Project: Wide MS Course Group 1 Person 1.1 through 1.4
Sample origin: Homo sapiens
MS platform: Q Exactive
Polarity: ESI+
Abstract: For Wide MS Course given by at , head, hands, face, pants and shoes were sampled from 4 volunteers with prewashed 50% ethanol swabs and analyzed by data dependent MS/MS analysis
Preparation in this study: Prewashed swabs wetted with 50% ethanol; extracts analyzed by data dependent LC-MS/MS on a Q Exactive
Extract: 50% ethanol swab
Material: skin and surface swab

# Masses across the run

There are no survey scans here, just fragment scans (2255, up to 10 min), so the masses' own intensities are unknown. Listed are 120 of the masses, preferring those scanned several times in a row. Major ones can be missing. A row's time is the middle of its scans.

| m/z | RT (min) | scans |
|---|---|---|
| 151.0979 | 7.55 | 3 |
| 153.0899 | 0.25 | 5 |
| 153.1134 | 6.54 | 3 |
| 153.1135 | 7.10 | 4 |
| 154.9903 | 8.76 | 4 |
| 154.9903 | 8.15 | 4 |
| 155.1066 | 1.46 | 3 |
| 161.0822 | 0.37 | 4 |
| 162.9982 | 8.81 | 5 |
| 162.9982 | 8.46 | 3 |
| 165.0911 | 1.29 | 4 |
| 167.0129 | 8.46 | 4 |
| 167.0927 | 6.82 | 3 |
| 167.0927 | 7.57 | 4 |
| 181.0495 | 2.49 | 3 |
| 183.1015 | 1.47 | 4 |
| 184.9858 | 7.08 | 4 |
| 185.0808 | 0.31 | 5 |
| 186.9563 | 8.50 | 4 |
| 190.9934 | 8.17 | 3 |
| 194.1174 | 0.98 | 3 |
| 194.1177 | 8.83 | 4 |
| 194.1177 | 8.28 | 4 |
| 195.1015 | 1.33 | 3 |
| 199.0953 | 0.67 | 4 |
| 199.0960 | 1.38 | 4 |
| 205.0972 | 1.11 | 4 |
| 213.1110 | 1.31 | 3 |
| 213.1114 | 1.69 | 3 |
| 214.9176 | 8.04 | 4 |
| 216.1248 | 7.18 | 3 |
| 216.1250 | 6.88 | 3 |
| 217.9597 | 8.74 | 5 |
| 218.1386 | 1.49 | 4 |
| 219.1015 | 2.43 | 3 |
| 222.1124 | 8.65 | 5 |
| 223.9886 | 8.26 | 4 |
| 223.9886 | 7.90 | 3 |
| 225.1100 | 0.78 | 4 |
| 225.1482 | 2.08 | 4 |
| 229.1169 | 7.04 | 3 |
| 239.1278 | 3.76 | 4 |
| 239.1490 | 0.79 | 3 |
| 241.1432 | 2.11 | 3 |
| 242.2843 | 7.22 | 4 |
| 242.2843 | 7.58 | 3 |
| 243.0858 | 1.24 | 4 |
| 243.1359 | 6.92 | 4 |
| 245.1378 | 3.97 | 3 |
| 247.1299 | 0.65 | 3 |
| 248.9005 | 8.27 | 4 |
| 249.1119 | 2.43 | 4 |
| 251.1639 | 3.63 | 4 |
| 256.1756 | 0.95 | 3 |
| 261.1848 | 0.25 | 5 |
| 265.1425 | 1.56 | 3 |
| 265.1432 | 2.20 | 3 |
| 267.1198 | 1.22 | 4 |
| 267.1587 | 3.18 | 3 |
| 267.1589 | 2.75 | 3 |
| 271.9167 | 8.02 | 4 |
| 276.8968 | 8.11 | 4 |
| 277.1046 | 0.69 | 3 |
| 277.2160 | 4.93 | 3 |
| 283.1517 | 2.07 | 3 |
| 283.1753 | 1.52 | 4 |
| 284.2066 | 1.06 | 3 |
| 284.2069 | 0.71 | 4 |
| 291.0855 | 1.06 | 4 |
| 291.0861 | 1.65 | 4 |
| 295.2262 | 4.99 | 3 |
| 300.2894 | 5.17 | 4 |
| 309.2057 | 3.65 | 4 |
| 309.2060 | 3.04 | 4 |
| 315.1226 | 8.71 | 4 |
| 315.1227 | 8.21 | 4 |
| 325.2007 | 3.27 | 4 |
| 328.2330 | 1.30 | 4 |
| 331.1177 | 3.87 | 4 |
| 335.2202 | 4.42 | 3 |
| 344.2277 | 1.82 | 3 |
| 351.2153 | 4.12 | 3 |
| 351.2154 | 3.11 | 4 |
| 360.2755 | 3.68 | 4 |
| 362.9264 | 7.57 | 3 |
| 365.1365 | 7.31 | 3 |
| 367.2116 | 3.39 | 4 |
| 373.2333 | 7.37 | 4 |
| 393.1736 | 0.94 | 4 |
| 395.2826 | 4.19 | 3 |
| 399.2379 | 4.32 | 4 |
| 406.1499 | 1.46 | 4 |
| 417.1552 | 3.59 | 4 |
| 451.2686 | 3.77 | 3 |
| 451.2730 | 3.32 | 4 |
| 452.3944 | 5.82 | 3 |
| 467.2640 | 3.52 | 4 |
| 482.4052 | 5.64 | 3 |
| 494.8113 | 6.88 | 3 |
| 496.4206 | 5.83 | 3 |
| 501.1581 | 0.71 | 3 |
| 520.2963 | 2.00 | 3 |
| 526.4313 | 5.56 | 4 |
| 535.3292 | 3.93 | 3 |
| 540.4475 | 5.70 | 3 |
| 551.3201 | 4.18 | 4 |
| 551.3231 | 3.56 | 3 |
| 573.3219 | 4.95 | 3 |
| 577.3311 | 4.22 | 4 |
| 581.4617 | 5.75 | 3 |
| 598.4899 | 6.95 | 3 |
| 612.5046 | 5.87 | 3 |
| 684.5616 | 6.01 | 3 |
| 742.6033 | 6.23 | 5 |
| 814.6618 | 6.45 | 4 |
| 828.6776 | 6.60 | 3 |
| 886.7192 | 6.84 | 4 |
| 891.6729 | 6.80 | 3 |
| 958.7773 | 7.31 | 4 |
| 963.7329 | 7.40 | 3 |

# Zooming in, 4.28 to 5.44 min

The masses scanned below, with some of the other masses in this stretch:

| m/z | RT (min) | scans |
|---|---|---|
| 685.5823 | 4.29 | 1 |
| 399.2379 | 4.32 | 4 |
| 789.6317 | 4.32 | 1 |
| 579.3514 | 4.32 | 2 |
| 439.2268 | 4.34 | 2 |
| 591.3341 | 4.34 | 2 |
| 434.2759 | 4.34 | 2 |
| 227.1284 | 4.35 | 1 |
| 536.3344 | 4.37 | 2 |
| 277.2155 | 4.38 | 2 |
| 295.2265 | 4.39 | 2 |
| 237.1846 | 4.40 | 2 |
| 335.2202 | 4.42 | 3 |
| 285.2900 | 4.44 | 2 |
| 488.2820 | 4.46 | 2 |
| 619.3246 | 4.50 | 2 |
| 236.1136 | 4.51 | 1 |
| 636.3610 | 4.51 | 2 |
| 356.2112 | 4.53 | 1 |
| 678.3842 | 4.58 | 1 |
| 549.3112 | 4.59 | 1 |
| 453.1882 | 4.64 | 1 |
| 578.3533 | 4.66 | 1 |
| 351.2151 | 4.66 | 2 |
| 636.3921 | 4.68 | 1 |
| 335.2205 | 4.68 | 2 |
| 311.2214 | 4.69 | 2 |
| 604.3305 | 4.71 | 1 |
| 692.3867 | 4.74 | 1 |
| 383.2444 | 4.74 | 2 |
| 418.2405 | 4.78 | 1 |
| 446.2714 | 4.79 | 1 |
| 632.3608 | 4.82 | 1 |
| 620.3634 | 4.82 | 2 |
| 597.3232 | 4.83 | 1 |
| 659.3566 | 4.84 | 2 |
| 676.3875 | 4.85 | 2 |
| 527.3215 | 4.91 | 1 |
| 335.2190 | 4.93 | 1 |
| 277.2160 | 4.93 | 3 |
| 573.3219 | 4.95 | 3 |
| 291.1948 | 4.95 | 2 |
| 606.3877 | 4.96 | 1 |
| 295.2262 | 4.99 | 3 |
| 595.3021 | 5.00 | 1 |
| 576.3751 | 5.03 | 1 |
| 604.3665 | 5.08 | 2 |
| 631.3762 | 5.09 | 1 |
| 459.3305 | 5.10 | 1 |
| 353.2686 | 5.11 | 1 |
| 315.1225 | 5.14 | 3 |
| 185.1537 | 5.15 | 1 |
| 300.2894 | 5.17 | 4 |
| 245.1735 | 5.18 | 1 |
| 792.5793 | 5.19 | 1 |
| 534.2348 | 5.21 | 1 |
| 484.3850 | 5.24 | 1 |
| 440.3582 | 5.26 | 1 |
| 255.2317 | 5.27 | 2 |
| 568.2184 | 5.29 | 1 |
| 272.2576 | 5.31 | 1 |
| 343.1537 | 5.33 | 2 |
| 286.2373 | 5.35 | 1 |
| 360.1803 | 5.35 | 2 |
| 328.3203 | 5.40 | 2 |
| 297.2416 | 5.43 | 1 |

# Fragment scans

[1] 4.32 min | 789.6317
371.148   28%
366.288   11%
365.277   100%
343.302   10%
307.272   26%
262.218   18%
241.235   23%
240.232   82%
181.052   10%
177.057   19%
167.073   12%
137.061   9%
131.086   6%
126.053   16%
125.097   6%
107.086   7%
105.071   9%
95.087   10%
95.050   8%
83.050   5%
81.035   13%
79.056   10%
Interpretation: Low-mass fragments fit 131.086 C10H11+, 125.097 C8H13O+, 107.086 C8H11+. No confident formula. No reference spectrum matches.

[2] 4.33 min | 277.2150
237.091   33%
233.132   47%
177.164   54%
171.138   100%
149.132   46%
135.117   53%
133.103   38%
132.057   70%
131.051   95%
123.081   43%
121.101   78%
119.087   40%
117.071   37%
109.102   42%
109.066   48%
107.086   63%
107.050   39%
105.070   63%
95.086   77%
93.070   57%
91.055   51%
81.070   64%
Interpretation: Low-mass fragments fit 149.132 C11H17+, 135.117 C10H15+, 123.081 C8H11O+, 121.101 C9H13+, 109.102 C8H13+, 107.086 C8H11+, 107.050 C7H7O+, 105.070 C8H9+, 95.086 C7H11+, 93.070 C7H9+, 91.055 C7H7+, 81.070 C6H9+. Possible markers: 91.055 (benzyl or tropylium). No confident formula. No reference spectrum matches.

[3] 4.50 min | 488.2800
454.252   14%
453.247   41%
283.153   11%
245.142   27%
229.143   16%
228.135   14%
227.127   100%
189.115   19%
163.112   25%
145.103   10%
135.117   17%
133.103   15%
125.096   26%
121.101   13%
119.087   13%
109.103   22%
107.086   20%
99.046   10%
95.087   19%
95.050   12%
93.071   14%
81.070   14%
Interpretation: Low-mass fragments fit 135.117 C10H15+, 125.096 C8H13O+, 121.101 C9H13+, 107.086 C8H11+, 95.050 C6H7O+, 81.070 C6H9+. No confident formula. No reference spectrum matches.

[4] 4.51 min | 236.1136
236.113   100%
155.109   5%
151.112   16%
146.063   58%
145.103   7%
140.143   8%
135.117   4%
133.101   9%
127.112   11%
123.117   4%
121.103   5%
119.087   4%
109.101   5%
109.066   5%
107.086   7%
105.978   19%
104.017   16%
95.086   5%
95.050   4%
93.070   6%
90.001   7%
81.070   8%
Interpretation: Candidate ion formulas, none certain: C10H22NOS2+, score 0.62. Top candidate: [M+H]+ of C10H21NOS2. Under C10H22NOS2+: fragments: 146.063 C6H12NOS+, 140.143 C9H18N+, 135.117 C10H15+, 127.112 C8H15O+, 123.117 C9H15+, 109.101 C8H13+, 107.086 C8H11+, 105.978 C2H4NS2+, 104.017 C3H6NOS+, 95.086 C7H11+, 95.050 C6H7O+, 93.070 C7H9+, 90.001 C2H4NOS+, 81.070 C6H9+. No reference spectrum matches.

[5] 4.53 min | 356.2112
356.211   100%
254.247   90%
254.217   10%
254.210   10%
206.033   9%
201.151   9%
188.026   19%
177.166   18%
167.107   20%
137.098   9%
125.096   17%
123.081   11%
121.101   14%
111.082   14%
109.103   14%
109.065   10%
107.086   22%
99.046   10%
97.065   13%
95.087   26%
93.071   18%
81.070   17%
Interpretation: Low-mass fragments fit 125.096 C8H13O+, 123.081 C8H11O+, 121.101 C9H13+, 109.065 C7H9O+, 107.086 C8H11+, 97.065 C6H9O+, 81.070 C6H9+. No confident formula. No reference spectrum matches.

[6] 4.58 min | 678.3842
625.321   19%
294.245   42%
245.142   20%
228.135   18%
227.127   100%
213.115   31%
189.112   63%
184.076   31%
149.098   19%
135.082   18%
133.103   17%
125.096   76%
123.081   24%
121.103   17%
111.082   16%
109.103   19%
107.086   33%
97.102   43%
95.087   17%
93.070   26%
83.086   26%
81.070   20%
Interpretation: Low-mass fragments fit 125.096 C8H13O+, 123.081 C8H11O+, 107.086 C8H11+, 97.102 C7H13+, 93.070 C7H9+, 83.086 C6H11+, 81.070 C6H9+. No confident formula. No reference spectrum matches.

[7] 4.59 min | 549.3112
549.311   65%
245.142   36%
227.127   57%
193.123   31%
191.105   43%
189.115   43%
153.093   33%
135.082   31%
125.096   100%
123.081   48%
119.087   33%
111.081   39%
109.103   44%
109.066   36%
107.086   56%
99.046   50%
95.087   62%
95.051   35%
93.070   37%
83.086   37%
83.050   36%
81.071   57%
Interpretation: Low-mass fragments fit 125.096 C8H13O+, 123.081 C8H11O+, 111.081 C7H11O+, 107.086 C8H11+, 93.070 C7H9+, 83.086 C6H11+, 83.050 C5H7O+. No confident formula. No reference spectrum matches.

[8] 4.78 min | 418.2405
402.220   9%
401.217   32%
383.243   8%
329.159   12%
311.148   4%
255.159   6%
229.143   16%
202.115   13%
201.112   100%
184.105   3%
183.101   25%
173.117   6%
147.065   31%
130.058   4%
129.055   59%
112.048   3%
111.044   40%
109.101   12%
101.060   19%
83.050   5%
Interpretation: Low-mass fragments fit 129.055 C6H9O3+, 111.044 C6H7O2+, 109.101 C8H13+, 101.060 C5H9O2+. Candidate ion formulas, none certain: C18H37NNaO8+, score 0.37. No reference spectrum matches.

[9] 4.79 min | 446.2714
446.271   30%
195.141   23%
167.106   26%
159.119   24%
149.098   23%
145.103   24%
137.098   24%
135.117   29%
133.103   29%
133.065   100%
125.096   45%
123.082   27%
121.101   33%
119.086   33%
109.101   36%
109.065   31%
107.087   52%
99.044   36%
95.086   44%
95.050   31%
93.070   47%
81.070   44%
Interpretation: Low-mass fragments fit 135.117 C10H15+, 125.096 C8H13O+, 121.101 C9H13+, 119.086 C9H11+, 109.101 C8H13+, 109.065 C7H9O+, 99.044 C5H7O2+, 95.086 C7H11+, 95.050 C6H7O+, 93.070 C7H9+, 81.070 C6H9+. No confident formula. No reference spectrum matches.

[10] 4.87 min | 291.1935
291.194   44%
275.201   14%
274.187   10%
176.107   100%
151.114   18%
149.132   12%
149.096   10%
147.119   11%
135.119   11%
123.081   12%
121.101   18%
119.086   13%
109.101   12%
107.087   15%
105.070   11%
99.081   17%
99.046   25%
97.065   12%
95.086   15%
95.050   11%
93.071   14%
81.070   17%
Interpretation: Low-mass fragments fit 149.132 C11H17+, 123.081 C8H11O+, 121.101 C9H13+, 109.101 C8H13+, 99.081 C6H11O+, 97.065 C6H9O+, 95.086 C7H11+, 95.050 C6H7O+, 81.070 C6H9+. No confident formula. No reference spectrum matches.

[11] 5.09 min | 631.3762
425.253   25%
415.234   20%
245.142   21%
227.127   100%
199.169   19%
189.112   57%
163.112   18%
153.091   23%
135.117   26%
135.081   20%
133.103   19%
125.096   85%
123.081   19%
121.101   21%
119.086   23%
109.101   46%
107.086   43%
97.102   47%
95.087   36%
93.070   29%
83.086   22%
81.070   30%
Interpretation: Low-mass fragments fit 135.117 C10H15+, 135.081 C9H11O+, 125.096 C8H13O+, 123.081 C8H11O+, 121.101 C9H13+, 119.086 C9H11+, 109.101 C8H13+, 107.086 C8H11+, 97.102 C7H13+, 93.070 C7H9+, 83.086 C6H11+, 81.070 C6H9+. No confident formula. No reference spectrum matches.

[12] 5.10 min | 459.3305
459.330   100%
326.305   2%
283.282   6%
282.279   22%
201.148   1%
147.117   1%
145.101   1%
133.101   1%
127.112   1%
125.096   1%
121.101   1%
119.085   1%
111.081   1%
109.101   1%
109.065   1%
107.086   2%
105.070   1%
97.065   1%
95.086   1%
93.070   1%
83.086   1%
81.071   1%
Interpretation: Low-mass fragments fit 119.085 C9H11+, 109.101 C8H13+, 107.086 C8H11+, 95.086 C7H11+, 93.070 C7H9+, 81.071 C6H9+. No confident formula. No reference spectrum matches.

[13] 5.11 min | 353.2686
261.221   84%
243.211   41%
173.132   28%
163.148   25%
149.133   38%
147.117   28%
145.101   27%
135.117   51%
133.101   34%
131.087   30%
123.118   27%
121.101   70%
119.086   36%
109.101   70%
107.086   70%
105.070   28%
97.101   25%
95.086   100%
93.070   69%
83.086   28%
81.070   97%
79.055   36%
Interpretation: Likely formula C21H36O4 ([M+H]+, ion C21H37O4+). (p = 0.99).
Peak assignments:
- 261.221 C18H29O+ loss of C3H8O3
- 243.211 C18H27+
- 173.132 C13H17+
- 163.148 C12H19+
- 149.133 C11H17+
- 147.117 C11H15+
- 145.101 C11H13+
- 135.117 C10H15+
- 133.101 C10H13+
- 121.101 C9H13+
- 119.086 C9H11+
- 109.101 C8H13+
- 107.086 C8H11+
- 105.070 C8H9+
- 97.101 C7H13+
- 95.086 C7H11+
- 93.070 C7H9+
- 83.086 C6H11+
- 81.070 C6H9+
- 79.055 C6H7+

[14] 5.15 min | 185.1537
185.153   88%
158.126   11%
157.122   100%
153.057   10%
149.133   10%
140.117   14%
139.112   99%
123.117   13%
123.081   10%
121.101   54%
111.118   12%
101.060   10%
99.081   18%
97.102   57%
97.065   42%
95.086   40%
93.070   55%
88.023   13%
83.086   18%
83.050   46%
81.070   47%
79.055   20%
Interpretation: Likely formula C11H20O2 ([M+H]+, ion C11H21O2+). (p = 0.90).
Peak assignments:
- 185.153 precursor
- 157.122 C9H17O2+ loss of C2H4
- 149.133 C11H17+ loss of 2 H2O
- 139.112 C9H15O+ loss of C2H6O
- 123.117 C9H15+ loss of C2H6O2
- 123.081 C8H11O+
- 121.101 C9H13+
- 101.060 C5H9O2+ loss of C6H12
- 99.081 C6H11O+ loss of C5H10O
- 97.102 C7H13+ loss of C4H8O2
- 97.065 C6H9O+ loss of C5H12O
- 95.086 C7H11+ loss of C4H10O2
- 93.070 C7H9+
- 83.086 C6H11+
- 83.050 C5H7O+
- 81.070 C6H9+
- 79.055 C6H7+

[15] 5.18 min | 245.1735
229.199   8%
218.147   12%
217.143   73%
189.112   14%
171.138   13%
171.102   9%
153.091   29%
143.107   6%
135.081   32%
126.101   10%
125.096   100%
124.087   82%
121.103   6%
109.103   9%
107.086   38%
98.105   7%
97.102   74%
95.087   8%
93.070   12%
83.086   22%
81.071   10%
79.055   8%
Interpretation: Likely Diethyl azelate, CCOC(=O)CCCCCCCC(=O)OCC (C13H24O4, [M+H]+). (p = 0.78). Class: Fatty Acyls.
Peak assignments:
- 217.143 C11H21O4+ loss of C2H4
- 189.112 C9H17O4+ loss of C4H8
- 171.138 C10H19O2+ loss of C3H6O2
- 171.102 C9H15O3+ loss of C4H10O
- 143.107 C8H15O2+
- 125.096 C8H13O+
- 107.086 C8H11+
- 97.102 C7H13+
- 93.070 C7H9+
- 83.086 C6H11+
- 81.071 C6H9+
- 79.055 C6H7+
Chance of each structure for C13H24O4 [M+H]+:
- 0.78 Diethyl azelate, CCOC(=O)CCCCCCCC(=O)OCC
- 0.22 something else

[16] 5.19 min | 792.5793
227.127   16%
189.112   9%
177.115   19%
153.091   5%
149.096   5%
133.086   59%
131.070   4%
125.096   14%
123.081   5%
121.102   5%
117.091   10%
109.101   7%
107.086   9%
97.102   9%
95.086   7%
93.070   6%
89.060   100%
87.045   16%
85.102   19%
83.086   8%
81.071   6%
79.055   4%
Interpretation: Low-mass fragments fit 133.086 C6H13O3+, 125.096 C8H13O+, 123.081 C8H11O+, 121.102 C9H13+, 117.091 C6H13O2+, 109.101 C8H13+, 107.086 C8H11+, 97.102 C7H13+, 95.086 C7H11+, 93.070 C7H9+, 89.060 C4H9O2+, 87.045 C4H7O2+, 85.102 C6H13+, 83.086 C6H11+, 81.071 C6H9+. Possible markers: 133.086 (polyethylene glycol unit), 89.060 (polyethylene glycol unit). No confident formula. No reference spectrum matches.

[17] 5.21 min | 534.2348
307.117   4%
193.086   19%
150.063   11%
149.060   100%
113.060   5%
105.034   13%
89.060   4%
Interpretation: Likely formula C27H32O10 ([M+NH4]+, ion C27H36NO10+). (p = 0.91). Class: Benzene and substituted derivatives.
Peak assignments:
- 193.086 C11H13O3+
- 149.060 C9H9O2+
- 113.060 C6H9O2+
- 105.034 C7H5O+
- 89.060 C4H9O2+
Chance of each structure for C27H32O10 [M+NH4]+:
- 0.17 O=C(CCCC(=O)OCCOCCOC(=O)c1ccccc1)OCCOCCOC(=O)c1ccccc1 (in silico)
- 0.03 CC(CC(=O)OCCOCCOC(=O)c1ccccc1)C(=O)OCCOCCOC(=O)c1ccccc1 (in silico)
- 0.80 something else

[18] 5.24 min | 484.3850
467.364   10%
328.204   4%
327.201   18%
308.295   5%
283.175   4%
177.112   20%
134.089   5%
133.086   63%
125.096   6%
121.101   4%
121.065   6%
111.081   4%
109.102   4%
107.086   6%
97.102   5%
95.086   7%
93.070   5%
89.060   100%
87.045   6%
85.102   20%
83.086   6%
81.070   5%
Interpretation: Likely formula C24H50O8 ([M+NH4]+, ion C24H54NO8+). (p = 0.98). Class: Organooxygen compounds.
Peak assignments:
- 327.201 C14H31O8+
- 283.175 C12H27O7+
- 177.112 C8H17O4+
- 133.086 C6H13O3+
- 125.096 C8H13O+
- 121.065 C8H9O+
- 109.102 C8H13+
- 107.086 C8H11+
- 97.102 C7H13+
- 95.086 C7H11+
- 93.070 C7H9+
- 89.060 C4H9O2+
- 87.045 C4H7O2+
- 85.102 C6H13+
- 83.086 C6H11+
- 81.070 C6H9+
Chance of each structure for C24H50O8 [M+NH4]+:
- 0.50 CCCCCCCCCCOCCOCCOCCOCCOCCOCCOCCO
- 0.50 something else

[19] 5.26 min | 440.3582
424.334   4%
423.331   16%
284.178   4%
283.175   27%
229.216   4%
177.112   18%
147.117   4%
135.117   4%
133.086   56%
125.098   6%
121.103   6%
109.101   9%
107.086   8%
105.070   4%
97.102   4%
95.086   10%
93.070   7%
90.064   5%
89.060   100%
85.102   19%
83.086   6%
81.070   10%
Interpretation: Likely formula C22H46O7 ([M+NH4]+, ion C22H50NO7+). (p = 0.98). Class: Organooxygen compounds.
Peak assignments:
- 423.331 C22H47O7+ loss of NH3
- 283.175 C12H27O7+
- 229.216 C14H29O2+
- 177.112 C8H17O4+
- 147.117 C11H15+
- 135.117 C10H15+
- 133.086 C6H13O3+
- 109.101 C8H13+
- 107.086 C8H11+
- 97.102 C7H13+
- 95.086 C7H11+
- 93.070 C7H9+
- 89.060 C4H9O2+
- 85.102 C6H13+
- 83.086 C6H11+
- 81.070 C6H9+
Chance of each structure for C22H46O7 [M+NH4]+:
- 0.44 CCCCCCCCCCOCCOCCOCCOCCOCCOCCO
- 0.05 CC(C)CCCCCCCOCCOCCOCCOCCOCCOCCO
- 0.51 something else

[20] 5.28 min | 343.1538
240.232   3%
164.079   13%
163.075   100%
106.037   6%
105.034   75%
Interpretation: Tentatively Di(propylene glycol) dibenzoate, CC(COCC(C)OC(=O)c1ccccc1)OC(=O)c1ccccc1 (C20H22O5, [M+H]+). (p = 0.61).
Peak assignments:
- 163.075 C10H11O2+
- 105.034 C7H5O+
Chance of each structure for C20H22O5 [M+H]+:
- 0.61 Di(propylene glycol) dibenzoate, CC(COCC(C)OC(=O)c1ccccc1)OC(=O)c1ccccc1
- 0.11 2-(2-benzoyloxypropoxy)propyl benzoate, CC(COC(=O)c1ccccc1)OCC(C)OC(=O)c1ccccc1
- 0.10 3-(3-benzoyloxypropoxy)propyl benzoate, O=C(OCCCOCCCOC(=O)c1ccccc1)c1ccccc1
- 0.09 2-(1-benzoyloxypropan-2-yloxy)propyl benzoate, CC(COC(=O)c1ccccc1)OC(C)COC(=O)c1ccccc1
- 0.09 something else

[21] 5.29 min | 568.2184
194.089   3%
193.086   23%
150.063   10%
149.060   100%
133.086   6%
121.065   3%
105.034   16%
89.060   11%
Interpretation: Likely formula C30H30O10 ([M+NH4]+, ion C30H34NO10+). (p = 0.90).
Peak assignments:
- 193.086 C11H13O3+
- 149.060 C9H9O2+
- 133.086 C6H13O3+
- 105.034 C7H5O+
- 89.060 C4H9O2+
Chance of each structure for C30H30O10 [M+NH4]+:
- 0.18 O=C(OCCOCCOC(=O)c1ccccc1C(=O)OCCOCCOC(=O)c1ccccc1)c1ccccc1 (in silico)
- 0.82 something else

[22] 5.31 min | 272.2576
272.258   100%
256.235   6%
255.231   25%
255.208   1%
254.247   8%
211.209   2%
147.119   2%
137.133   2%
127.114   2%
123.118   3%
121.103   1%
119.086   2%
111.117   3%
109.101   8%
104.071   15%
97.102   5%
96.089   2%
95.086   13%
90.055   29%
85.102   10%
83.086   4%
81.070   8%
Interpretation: Ion formula C16H34NO2+; adduct and structure open. (p = 1.00).
Peak assignments:
- 272.258 precursor
- 255.231 C16H31O2+ loss of NH3
- 254.247 C16H32NO+ loss of H2O
- 137.133 C10H17+
- 119.086 C9H11+
- 111.117 C8H15+
- 109.101 C8H13+
- 104.071 C4H10NO2+
- 97.102 C7H13+
- 95.086 C7H11+
- 90.055 C3H8NO2+
- 85.102 C6H13+
- 83.086 C6H11+
- 81.070 C6H9+

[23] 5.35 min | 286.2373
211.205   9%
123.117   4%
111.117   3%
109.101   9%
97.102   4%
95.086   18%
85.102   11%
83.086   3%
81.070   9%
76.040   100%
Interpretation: [M+H]+ of C16H31NO3. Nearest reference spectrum Gly-C14:0, CCCCCCCCCCCCCC(=O)NCC(=O)O; the fit is partial, so an isomer is as likely. Chain isomers are possible.
Peak assignments:
- 211.205 C14H27O+ loss of C2H5NO2
- 123.117 C9H15+
- 109.101 C8H13+
- 97.102 C7H13+
- 95.086 C7H11+
- 85.102 C6H13+
- 81.070 C6H9+
- 76.040 C2H6NO2+

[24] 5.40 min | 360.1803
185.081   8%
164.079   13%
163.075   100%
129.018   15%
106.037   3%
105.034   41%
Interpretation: Comes out with scan 20, and together they fit one molecule, C20H22O5, as [M+H]+ there and [M+NH4]+ here. The ion is then C20H26NO5+.
Peak assignments:
- 185.081 C9H13O4+
- 163.075 C10H11O2+
- 129.018 C5H5O4+
- 105.034 C7H5O+

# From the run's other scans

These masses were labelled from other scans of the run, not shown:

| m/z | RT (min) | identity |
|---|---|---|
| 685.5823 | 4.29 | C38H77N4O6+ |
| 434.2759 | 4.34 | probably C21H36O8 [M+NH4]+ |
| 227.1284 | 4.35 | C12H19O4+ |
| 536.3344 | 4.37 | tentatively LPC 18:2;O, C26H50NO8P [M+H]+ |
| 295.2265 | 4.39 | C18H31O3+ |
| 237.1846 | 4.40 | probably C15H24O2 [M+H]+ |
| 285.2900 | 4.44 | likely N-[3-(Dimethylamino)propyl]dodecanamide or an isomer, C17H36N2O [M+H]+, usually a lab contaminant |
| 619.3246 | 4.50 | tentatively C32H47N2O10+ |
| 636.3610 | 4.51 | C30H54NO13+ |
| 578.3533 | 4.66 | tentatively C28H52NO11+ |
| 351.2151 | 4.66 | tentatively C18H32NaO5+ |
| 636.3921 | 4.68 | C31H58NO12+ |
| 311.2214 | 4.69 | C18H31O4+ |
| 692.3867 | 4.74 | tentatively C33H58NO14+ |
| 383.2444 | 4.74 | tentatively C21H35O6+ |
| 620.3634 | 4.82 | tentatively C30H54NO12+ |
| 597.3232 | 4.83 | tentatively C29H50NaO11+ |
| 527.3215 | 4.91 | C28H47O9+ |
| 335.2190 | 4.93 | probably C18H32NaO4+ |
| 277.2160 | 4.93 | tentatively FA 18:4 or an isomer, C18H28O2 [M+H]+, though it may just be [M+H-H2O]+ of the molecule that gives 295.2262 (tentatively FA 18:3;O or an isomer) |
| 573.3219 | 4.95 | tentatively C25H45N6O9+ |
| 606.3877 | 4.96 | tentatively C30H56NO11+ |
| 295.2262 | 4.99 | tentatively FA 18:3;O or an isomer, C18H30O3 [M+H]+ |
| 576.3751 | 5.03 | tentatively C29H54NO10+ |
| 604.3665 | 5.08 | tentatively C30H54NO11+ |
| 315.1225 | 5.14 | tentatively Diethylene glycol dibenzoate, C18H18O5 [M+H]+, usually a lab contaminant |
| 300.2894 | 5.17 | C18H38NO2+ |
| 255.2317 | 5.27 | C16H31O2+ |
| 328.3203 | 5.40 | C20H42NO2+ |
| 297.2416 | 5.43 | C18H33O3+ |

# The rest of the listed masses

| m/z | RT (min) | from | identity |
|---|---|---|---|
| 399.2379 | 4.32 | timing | probably [M+H-H2O]+ of the molecule that gives 434.2759 (C21H36O8) |
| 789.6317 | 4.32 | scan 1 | unlabelled |
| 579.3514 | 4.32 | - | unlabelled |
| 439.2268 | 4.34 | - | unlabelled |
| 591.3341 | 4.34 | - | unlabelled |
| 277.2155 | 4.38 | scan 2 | unlabelled |
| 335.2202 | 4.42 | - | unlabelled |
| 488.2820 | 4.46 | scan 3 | unlabelled |
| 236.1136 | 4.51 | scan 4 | unlabelled |
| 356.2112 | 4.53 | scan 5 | unlabelled |
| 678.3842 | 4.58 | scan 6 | unlabelled |
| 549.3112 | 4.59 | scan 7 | unlabelled |
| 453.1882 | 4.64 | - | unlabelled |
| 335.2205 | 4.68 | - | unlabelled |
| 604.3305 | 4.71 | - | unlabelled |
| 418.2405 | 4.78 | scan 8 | unlabelled |
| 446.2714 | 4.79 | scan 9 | unlabelled |
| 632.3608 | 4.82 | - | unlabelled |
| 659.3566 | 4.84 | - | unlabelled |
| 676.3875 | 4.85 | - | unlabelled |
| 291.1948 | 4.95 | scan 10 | unlabelled |
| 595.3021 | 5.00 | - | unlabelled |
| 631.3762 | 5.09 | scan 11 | unlabelled |
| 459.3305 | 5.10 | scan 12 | unlabelled |
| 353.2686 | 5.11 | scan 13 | probably C21H36O4 [M+H]+ |
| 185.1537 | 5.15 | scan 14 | probably C11H20O2 [M+H]+ |
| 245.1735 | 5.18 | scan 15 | likely Diethyl azelate, C13H24O4 [M+H]+, usually a lab contaminant |
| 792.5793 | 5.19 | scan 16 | unlabelled |
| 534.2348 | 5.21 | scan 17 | probably C27H32O10 [M+NH4]+ |
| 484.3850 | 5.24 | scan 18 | probably C24H50O8 [M+NH4]+ |
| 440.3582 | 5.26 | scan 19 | probably C22H46O7 [M+NH4]+ |
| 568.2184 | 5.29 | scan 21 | probably C30H30O10 [M+NH4]+ |
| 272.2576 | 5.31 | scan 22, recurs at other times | C16H34NO2+ (perhaps background, or a peak's tail) |
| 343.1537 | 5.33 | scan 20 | tentatively Di(propylene glycol) dibenzoate, C20H22O5 [M+H]+, usually a lab contaminant |
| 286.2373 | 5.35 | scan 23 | tentatively Gly-C14:0 or an isomer, C16H31NO3 [M+H]+ |
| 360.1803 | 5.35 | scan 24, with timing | probably [M+NH4]+ of the molecule that gives 343.1537 (tentatively Di(propylene glycol) dibenzoate), usually a lab contaminant |

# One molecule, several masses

- At 4.34 min, 2 masses probably come from one molecule, C21H36O8: 434.2759 [M+NH4]+ and 399.2379 [M+H-H2O]+.
- At 5.33 min, 2 masses probably come from one molecule, tentatively Di(propylene glycol) dibenzoate (C20H22O5), usually a lab contaminant: 343.1537 [M+H]+ and 360.1803 [M+NH4]+.